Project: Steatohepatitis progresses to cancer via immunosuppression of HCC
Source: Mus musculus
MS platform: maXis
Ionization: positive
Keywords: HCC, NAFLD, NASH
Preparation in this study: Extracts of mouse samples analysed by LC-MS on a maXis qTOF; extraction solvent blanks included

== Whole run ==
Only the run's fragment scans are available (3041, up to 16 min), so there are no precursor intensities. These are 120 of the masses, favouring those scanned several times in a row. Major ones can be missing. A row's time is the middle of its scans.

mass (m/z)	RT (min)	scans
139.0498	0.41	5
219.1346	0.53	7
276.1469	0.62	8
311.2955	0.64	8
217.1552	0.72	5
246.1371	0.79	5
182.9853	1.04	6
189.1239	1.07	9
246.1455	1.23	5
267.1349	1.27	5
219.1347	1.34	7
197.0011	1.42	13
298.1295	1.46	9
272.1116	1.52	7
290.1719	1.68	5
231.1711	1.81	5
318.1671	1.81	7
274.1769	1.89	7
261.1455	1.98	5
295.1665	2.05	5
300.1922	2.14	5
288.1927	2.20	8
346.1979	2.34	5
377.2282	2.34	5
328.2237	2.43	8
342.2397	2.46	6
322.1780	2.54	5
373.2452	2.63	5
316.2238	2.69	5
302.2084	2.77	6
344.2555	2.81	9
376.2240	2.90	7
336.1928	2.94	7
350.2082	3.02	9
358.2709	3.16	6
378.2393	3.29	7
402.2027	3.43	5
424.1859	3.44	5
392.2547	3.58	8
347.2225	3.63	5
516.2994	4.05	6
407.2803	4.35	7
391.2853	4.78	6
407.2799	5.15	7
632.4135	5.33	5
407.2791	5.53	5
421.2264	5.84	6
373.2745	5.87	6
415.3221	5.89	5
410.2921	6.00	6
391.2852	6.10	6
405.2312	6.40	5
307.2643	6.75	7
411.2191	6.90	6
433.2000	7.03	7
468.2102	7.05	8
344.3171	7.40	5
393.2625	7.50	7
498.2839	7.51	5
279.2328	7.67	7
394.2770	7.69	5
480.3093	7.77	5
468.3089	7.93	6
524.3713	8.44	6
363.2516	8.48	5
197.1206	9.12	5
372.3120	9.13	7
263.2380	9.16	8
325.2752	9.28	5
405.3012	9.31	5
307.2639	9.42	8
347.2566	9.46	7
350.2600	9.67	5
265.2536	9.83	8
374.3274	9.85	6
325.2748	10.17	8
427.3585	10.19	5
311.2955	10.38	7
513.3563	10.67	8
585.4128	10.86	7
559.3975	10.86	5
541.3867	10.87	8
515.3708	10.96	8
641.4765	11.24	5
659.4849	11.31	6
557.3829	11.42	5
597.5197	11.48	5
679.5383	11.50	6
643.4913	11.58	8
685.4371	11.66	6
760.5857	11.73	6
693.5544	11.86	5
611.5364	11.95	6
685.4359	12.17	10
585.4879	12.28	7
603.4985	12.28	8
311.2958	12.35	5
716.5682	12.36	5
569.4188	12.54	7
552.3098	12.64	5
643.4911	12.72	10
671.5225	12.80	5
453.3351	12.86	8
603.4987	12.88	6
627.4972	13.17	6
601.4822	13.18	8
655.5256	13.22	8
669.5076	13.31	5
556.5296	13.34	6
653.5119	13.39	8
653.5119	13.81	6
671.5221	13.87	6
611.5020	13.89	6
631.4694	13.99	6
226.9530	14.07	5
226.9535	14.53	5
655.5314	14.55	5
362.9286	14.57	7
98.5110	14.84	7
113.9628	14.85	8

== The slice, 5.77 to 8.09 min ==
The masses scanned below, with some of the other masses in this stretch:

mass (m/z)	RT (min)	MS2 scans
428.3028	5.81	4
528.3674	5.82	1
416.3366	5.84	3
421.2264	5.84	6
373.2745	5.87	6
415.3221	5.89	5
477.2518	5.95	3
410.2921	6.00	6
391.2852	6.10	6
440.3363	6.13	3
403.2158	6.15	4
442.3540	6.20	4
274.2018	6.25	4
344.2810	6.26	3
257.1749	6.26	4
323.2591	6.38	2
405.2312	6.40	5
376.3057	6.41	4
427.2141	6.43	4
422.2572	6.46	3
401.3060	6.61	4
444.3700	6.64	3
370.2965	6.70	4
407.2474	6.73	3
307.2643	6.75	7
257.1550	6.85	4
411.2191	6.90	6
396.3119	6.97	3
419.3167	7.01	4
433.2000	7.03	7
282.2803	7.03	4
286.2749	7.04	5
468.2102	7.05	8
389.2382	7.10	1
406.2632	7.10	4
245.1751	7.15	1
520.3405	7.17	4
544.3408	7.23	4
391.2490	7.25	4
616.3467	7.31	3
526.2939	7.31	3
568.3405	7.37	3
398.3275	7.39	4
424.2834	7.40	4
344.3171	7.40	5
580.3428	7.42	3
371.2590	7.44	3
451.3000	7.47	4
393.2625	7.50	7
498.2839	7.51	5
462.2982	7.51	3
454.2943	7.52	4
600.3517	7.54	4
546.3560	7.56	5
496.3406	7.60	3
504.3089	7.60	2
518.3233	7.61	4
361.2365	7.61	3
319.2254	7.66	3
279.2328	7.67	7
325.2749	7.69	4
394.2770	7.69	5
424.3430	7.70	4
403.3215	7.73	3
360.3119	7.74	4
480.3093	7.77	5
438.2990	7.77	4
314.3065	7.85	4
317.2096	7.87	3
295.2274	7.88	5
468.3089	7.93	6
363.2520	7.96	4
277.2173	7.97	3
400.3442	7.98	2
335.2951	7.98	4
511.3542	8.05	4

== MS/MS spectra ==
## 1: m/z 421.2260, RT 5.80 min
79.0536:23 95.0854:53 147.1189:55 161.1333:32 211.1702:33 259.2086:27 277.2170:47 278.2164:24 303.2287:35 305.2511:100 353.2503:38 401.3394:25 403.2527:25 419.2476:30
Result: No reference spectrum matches. Formula: undetermined. Fragments with one fitting formula: 95.0854 C7H11+, 79.0536 C6H7+.

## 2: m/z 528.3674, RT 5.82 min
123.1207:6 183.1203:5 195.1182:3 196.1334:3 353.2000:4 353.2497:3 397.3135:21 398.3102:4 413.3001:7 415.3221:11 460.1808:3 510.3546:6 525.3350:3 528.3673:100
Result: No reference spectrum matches. Formula: undetermined. Neutral losses: H2O to 510.3546.

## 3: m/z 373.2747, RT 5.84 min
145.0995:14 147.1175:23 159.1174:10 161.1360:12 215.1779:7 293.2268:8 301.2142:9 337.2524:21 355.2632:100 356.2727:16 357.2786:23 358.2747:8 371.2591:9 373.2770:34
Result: Ion formula C24H37O3+; adduct and structure open. Confidence 0.99. Likely class: Steroids and steroid derivatives. May be an in-source fragment.
Peak formulas, by exact mass:
355.2632 = C24H35O2+ (H2O lost)
337.2524 = C24H33O+ (2 H2O lost)
301.2142 = C20H29O2+ (C4H8O lost)
215.1779 = C16H23+

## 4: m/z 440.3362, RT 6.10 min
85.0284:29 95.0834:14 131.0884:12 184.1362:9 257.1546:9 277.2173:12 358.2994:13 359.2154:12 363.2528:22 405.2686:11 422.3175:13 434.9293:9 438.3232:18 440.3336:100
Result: Tentative composition C25H46NO5+. This scan alone may not settle the call.

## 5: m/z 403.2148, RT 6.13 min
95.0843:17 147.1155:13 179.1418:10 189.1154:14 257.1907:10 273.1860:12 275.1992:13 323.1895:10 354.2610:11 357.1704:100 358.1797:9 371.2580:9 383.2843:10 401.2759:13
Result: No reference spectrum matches. Formula: undetermined. Neutral losses: C2H6O to 357.1704.

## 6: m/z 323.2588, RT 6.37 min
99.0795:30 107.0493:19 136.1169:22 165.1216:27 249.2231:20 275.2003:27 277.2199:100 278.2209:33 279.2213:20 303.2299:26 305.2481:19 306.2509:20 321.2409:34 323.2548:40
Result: Ion C20H35O3+, likely [M+H]+ of C20H34O3; structure open. Some main peaks are unassigned, so the spectrum may be mixed.

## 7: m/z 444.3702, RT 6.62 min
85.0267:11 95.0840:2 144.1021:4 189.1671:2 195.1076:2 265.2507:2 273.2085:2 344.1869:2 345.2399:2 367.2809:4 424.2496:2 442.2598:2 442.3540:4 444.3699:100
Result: [M+H]+ of CAR 18:0;O, C25H49NO5 (rule-based lipid annotation). The places of the oxygens and of any double bond are not determined.
Peak formulas, by exact mass:
444.3699 = precursor
265.2507 = C18H33O+
144.1021 = C7H14NO2+

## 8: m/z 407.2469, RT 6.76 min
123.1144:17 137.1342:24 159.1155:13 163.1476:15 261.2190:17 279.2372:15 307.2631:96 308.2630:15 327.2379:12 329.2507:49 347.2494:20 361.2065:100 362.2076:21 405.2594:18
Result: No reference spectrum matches. Formula: undetermined. Fragments with one fitting formula: 163.1476 C12H19+.

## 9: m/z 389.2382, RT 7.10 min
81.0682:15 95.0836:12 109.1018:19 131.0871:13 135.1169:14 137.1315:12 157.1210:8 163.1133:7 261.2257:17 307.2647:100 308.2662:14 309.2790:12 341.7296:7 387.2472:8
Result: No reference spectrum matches. Formula: undetermined. Neutral losses: SO3 to 309.2790. Fragments with one fitting formula: 137.1315 C10H17+, 135.1169 C10H15+.

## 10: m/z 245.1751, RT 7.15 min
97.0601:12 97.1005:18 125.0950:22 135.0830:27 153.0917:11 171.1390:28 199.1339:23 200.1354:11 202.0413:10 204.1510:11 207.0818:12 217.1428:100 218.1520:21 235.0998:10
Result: Tentative composition C13H25O4+. This scan alone may not settle the call.

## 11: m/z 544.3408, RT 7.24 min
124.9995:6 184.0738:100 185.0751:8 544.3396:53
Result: Lipid: LPC 20:4 (C28H50NO7P, [M+H]+). Double-bond position and branching are not determined.
Peak formulas, by exact mass:
544.3396 = precursor
124.9995 = C2H6O4P+

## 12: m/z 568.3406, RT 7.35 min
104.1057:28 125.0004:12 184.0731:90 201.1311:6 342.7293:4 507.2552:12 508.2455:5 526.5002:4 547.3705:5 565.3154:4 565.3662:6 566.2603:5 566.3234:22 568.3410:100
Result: Lipid: LPC 22:6 (C30H50NO7P, [M+H]+). Double-bond position and branching are not determined.
Peak formulas, by exact mass:
568.3410 = precursor
184.0731 = C5H15NO4P+
104.1057 = C5H14NO+

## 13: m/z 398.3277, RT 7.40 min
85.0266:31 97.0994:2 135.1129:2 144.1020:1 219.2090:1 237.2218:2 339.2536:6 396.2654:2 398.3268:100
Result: [M+H]+ of CAR 16:1, C23H43NO4 (rule-based lipid annotation).
Peak formulas, by exact mass:
398.3268 = precursor
219.2090 = C16H27+
144.1020 = C7H14NO2+

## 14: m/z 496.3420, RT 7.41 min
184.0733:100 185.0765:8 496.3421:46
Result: Ion formula C24H51NO7P+; adduct and structure open. Confidence 0.99. Likely class: Glycerophospholipids.
Peak formulas, by exact mass:
496.3421 = precursor
184.0733 = C5H15NO4P+

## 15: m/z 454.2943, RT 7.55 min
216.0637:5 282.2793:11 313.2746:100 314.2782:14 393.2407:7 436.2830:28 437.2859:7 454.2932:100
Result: Fragments are those of a lysophosphatidylethanolamine. Mass fits LPE 16:0, C21H44NO7P, as [M+H]+.

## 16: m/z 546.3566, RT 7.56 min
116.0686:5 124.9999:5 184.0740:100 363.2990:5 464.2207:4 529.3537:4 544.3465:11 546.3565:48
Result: Level 3: LPC 20:3 | C28H52NO7P | [M+H]+.
Peak formulas, by exact mass:
546.3565 = precursor
124.9999 = C2H6O4P+

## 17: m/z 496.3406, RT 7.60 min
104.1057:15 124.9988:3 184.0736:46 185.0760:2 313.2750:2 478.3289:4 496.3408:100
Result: LPC 16:0, C24H50NO7P, [M+H]+; lysophosphatidylcholine by its class-specific fragments.
Peak formulas, by exact mass:
496.3408 = precursor
478.3289 = C24H49NO6P+ (H2O lost)
184.0736 = C5H15NO4P+
124.9988 = C2H6O4P+
104.1057 = C5H14NO+

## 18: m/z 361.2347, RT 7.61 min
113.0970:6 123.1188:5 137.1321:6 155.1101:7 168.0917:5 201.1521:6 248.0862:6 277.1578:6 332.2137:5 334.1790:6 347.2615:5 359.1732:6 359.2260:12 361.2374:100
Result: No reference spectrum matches. Formula: undetermined. Fragments with one fitting formula: 137.1321 C10H17+.

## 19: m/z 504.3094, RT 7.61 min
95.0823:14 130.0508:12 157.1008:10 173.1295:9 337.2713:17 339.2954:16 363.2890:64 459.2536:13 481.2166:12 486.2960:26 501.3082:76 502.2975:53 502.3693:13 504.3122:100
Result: [M+H]+ of LPE 20:3, C25H46NO7P (rule-based lipid annotation).
Peak formulas, by exact mass:
504.3122 = precursor
486.2960 = C25H45NO6P+ (H2O lost)
363.2890 = C23H39O3+
337.2713 = C21H37O3+
157.1008 = C12H13+

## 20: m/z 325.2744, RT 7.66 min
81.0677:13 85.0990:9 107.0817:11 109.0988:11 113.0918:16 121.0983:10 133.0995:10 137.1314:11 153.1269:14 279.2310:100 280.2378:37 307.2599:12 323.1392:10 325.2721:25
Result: Ion formula C20H37O3+; adduct and structure open. Confidence 0.98.
Peak formulas, by exact mass:
325.2721 = precursor
279.2310 = C18H31O2+ (C2H6O lost)
153.1269 = C10H17O+
137.1314 = C10H17+

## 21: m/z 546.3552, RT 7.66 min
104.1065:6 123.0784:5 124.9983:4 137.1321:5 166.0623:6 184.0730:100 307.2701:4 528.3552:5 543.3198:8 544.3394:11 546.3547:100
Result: Level 3: LPC 20:3 | C28H52NO7P | [M+H]+. Double-bond position and branching are not determined.
Peak formulas, by exact mass:
546.3547 = precursor
184.0730 = C5H15NO4P+
166.0623 = C5H13NO3P+
137.1321 = C10H17+
104.1065 = C5H14NO+

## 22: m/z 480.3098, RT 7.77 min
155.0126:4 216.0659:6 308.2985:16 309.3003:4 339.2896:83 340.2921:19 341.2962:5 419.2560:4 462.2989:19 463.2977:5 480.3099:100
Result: [M+H]+ of LPE 18:1, C23H46NO7P (rule-based lipid annotation).

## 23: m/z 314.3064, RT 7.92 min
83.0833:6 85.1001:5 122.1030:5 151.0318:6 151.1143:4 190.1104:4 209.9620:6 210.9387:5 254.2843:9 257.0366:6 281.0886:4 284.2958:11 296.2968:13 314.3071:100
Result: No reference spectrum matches. Formula: undetermined. Neutral losses: C2H4O2 to 254.2843.

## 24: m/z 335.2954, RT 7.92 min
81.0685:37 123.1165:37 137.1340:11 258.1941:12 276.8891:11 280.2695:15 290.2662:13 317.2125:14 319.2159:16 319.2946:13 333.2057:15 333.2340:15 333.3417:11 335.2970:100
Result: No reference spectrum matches. Formula: undetermined. Fragments with one fitting formula: 123.1165 C9H15+.

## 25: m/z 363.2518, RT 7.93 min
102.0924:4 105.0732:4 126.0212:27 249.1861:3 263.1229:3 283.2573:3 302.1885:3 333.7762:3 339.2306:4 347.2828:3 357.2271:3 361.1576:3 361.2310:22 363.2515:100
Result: Tentative composition C22H35O4+. This scan alone may not settle the call.

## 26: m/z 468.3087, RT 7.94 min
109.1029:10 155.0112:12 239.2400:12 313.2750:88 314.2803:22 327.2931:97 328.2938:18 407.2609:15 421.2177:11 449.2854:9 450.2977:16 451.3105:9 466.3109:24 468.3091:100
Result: Ion formula C22H47NO7P+; adduct and structure open.

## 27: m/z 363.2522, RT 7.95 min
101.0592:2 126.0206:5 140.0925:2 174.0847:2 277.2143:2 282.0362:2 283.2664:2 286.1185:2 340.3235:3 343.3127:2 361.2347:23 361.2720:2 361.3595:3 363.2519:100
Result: Tentative composition C22H35O4+. This scan alone may not settle the call.

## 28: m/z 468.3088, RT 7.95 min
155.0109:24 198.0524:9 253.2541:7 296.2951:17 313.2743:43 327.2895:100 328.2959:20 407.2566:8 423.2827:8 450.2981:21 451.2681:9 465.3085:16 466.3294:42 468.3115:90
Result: Lipid: LPE 17:0 (C22H46NO7P, [M+H]+). The spectrum gives chain length, not branching or attachment site.
Peak formulas, by exact mass:
468.3115 = precursor
450.2981 = C22H45NO6P+ (H2O lost)
327.2895 = C20H39O3+
198.0524 = C5H13NO5P+

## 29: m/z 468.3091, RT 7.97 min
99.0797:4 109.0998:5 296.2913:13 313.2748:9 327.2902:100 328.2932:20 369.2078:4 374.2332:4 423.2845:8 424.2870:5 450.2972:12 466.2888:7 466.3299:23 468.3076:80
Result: Fragments are those of a lysophosphatidylethanolamine. Mass fits LPE 17:0, C22H46NO7P, as [M+H]+. The spectrum gives chain length, not branching or attachment site.
Peak formulas, by exact mass:
468.3076 = precursor
450.2972 = C22H45NO6P+ (H2O lost)
423.2845 = C21H44O6P+ (CH3NO lost)
109.0998 = C8H13+
99.0797 = C6H11O+

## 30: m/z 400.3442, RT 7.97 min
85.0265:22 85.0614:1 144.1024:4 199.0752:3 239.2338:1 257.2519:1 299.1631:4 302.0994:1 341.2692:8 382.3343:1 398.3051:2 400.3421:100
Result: Ion formula C23H46NO4+; adduct and structure open. This scan alone may not settle the call.

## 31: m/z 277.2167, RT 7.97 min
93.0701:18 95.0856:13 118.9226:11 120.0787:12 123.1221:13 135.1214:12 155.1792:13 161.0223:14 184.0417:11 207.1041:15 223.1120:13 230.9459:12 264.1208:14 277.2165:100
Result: Ion formula C18H29O2+; adduct and structure open. Some main peaks are unassigned, so the spectrum may be mixed.

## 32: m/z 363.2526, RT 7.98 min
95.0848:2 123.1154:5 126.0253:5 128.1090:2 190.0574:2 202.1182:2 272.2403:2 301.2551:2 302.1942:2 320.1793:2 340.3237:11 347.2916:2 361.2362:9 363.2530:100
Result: Tentative composition C22H35O4+. This scan alone may not settle the call.

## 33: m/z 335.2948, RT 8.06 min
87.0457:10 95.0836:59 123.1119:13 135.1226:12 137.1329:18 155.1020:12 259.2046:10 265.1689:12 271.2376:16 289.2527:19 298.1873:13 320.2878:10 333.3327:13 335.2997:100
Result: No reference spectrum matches. Formula: undetermined.

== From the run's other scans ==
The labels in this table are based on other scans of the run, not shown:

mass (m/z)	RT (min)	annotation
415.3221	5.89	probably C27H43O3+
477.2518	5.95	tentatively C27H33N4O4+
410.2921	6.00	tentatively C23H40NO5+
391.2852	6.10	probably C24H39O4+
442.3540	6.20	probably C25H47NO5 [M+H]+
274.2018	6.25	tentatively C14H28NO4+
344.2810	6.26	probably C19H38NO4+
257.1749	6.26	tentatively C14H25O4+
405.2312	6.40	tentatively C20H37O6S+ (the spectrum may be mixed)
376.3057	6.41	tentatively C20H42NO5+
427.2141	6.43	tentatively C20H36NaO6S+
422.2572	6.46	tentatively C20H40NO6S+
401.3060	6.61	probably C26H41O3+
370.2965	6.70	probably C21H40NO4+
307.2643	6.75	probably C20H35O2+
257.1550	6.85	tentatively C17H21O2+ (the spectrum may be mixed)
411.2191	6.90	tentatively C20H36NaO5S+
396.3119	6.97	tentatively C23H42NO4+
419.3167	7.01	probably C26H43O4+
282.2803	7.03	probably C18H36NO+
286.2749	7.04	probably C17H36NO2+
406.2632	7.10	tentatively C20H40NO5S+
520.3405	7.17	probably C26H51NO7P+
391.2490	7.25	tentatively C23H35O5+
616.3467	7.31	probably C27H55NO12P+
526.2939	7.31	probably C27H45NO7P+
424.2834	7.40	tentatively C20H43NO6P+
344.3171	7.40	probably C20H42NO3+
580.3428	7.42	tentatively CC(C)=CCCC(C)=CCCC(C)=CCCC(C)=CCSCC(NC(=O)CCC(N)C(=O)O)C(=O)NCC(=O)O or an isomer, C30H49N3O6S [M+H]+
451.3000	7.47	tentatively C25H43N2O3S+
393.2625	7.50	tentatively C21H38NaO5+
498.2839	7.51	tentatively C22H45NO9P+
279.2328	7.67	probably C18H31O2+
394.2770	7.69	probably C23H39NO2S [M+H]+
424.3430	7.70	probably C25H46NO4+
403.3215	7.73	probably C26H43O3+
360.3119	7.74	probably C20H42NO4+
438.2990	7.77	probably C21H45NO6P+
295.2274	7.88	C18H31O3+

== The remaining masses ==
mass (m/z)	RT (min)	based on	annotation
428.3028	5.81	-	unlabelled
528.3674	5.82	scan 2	unlabelled
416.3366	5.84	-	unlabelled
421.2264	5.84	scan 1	unlabelled
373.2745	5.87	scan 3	C24H37O3+
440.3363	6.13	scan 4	tentatively C25H46NO5+
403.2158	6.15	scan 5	unlabelled
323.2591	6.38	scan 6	probably C20H34O3 [M+H]+ (the spectrum may be mixed)
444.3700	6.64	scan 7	CAR 18:0;O, C25H49NO5 [M+H]+
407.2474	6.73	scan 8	unlabelled
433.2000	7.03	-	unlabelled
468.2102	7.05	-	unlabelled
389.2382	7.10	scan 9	unlabelled
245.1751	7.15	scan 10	tentatively C13H25O4+
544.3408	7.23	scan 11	LPC 20:4, C28H50NO7P [M+H]+
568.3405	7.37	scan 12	LPC 22:6, C30H50NO7P [M+H]+
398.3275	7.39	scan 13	CAR 16:1, C23H43NO4 [M+H]+
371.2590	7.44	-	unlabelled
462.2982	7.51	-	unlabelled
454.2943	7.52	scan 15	LPE 16:0, C21H44NO7P [M+H]+
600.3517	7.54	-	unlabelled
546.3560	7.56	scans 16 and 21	LPC 20:3, C28H52NO7P [M+H]+
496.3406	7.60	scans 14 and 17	LPC 16:0, C24H50NO7P [M+H]+
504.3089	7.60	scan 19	LPE 20:3, C25H46NO7P [M+H]+
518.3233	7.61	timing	probably [M+Na]+ of the molecule that gives 496.3406 (LPC 16:0)
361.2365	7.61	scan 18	unlabelled
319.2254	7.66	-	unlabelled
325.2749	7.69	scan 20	C20H37O3+
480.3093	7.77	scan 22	LPE 18:1, C23H46NO7P [M+H]+
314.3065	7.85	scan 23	unlabelled
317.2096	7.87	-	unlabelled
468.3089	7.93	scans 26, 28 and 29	LPE 17:0, C22H46NO7P [M+H]+
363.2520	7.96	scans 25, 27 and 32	tentatively C22H35O4+
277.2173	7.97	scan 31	probably C18H29O2+ (the spectrum may be mixed)
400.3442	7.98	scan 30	probably C23H46NO4+
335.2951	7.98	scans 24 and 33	unlabelled
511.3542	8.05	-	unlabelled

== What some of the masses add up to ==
- At 7.60 min, 2 masses probably come from one molecule, LPC 16:0 (C24H50NO7P): 496.3406 [M+H]+ and 518.3233 [M+Na]+.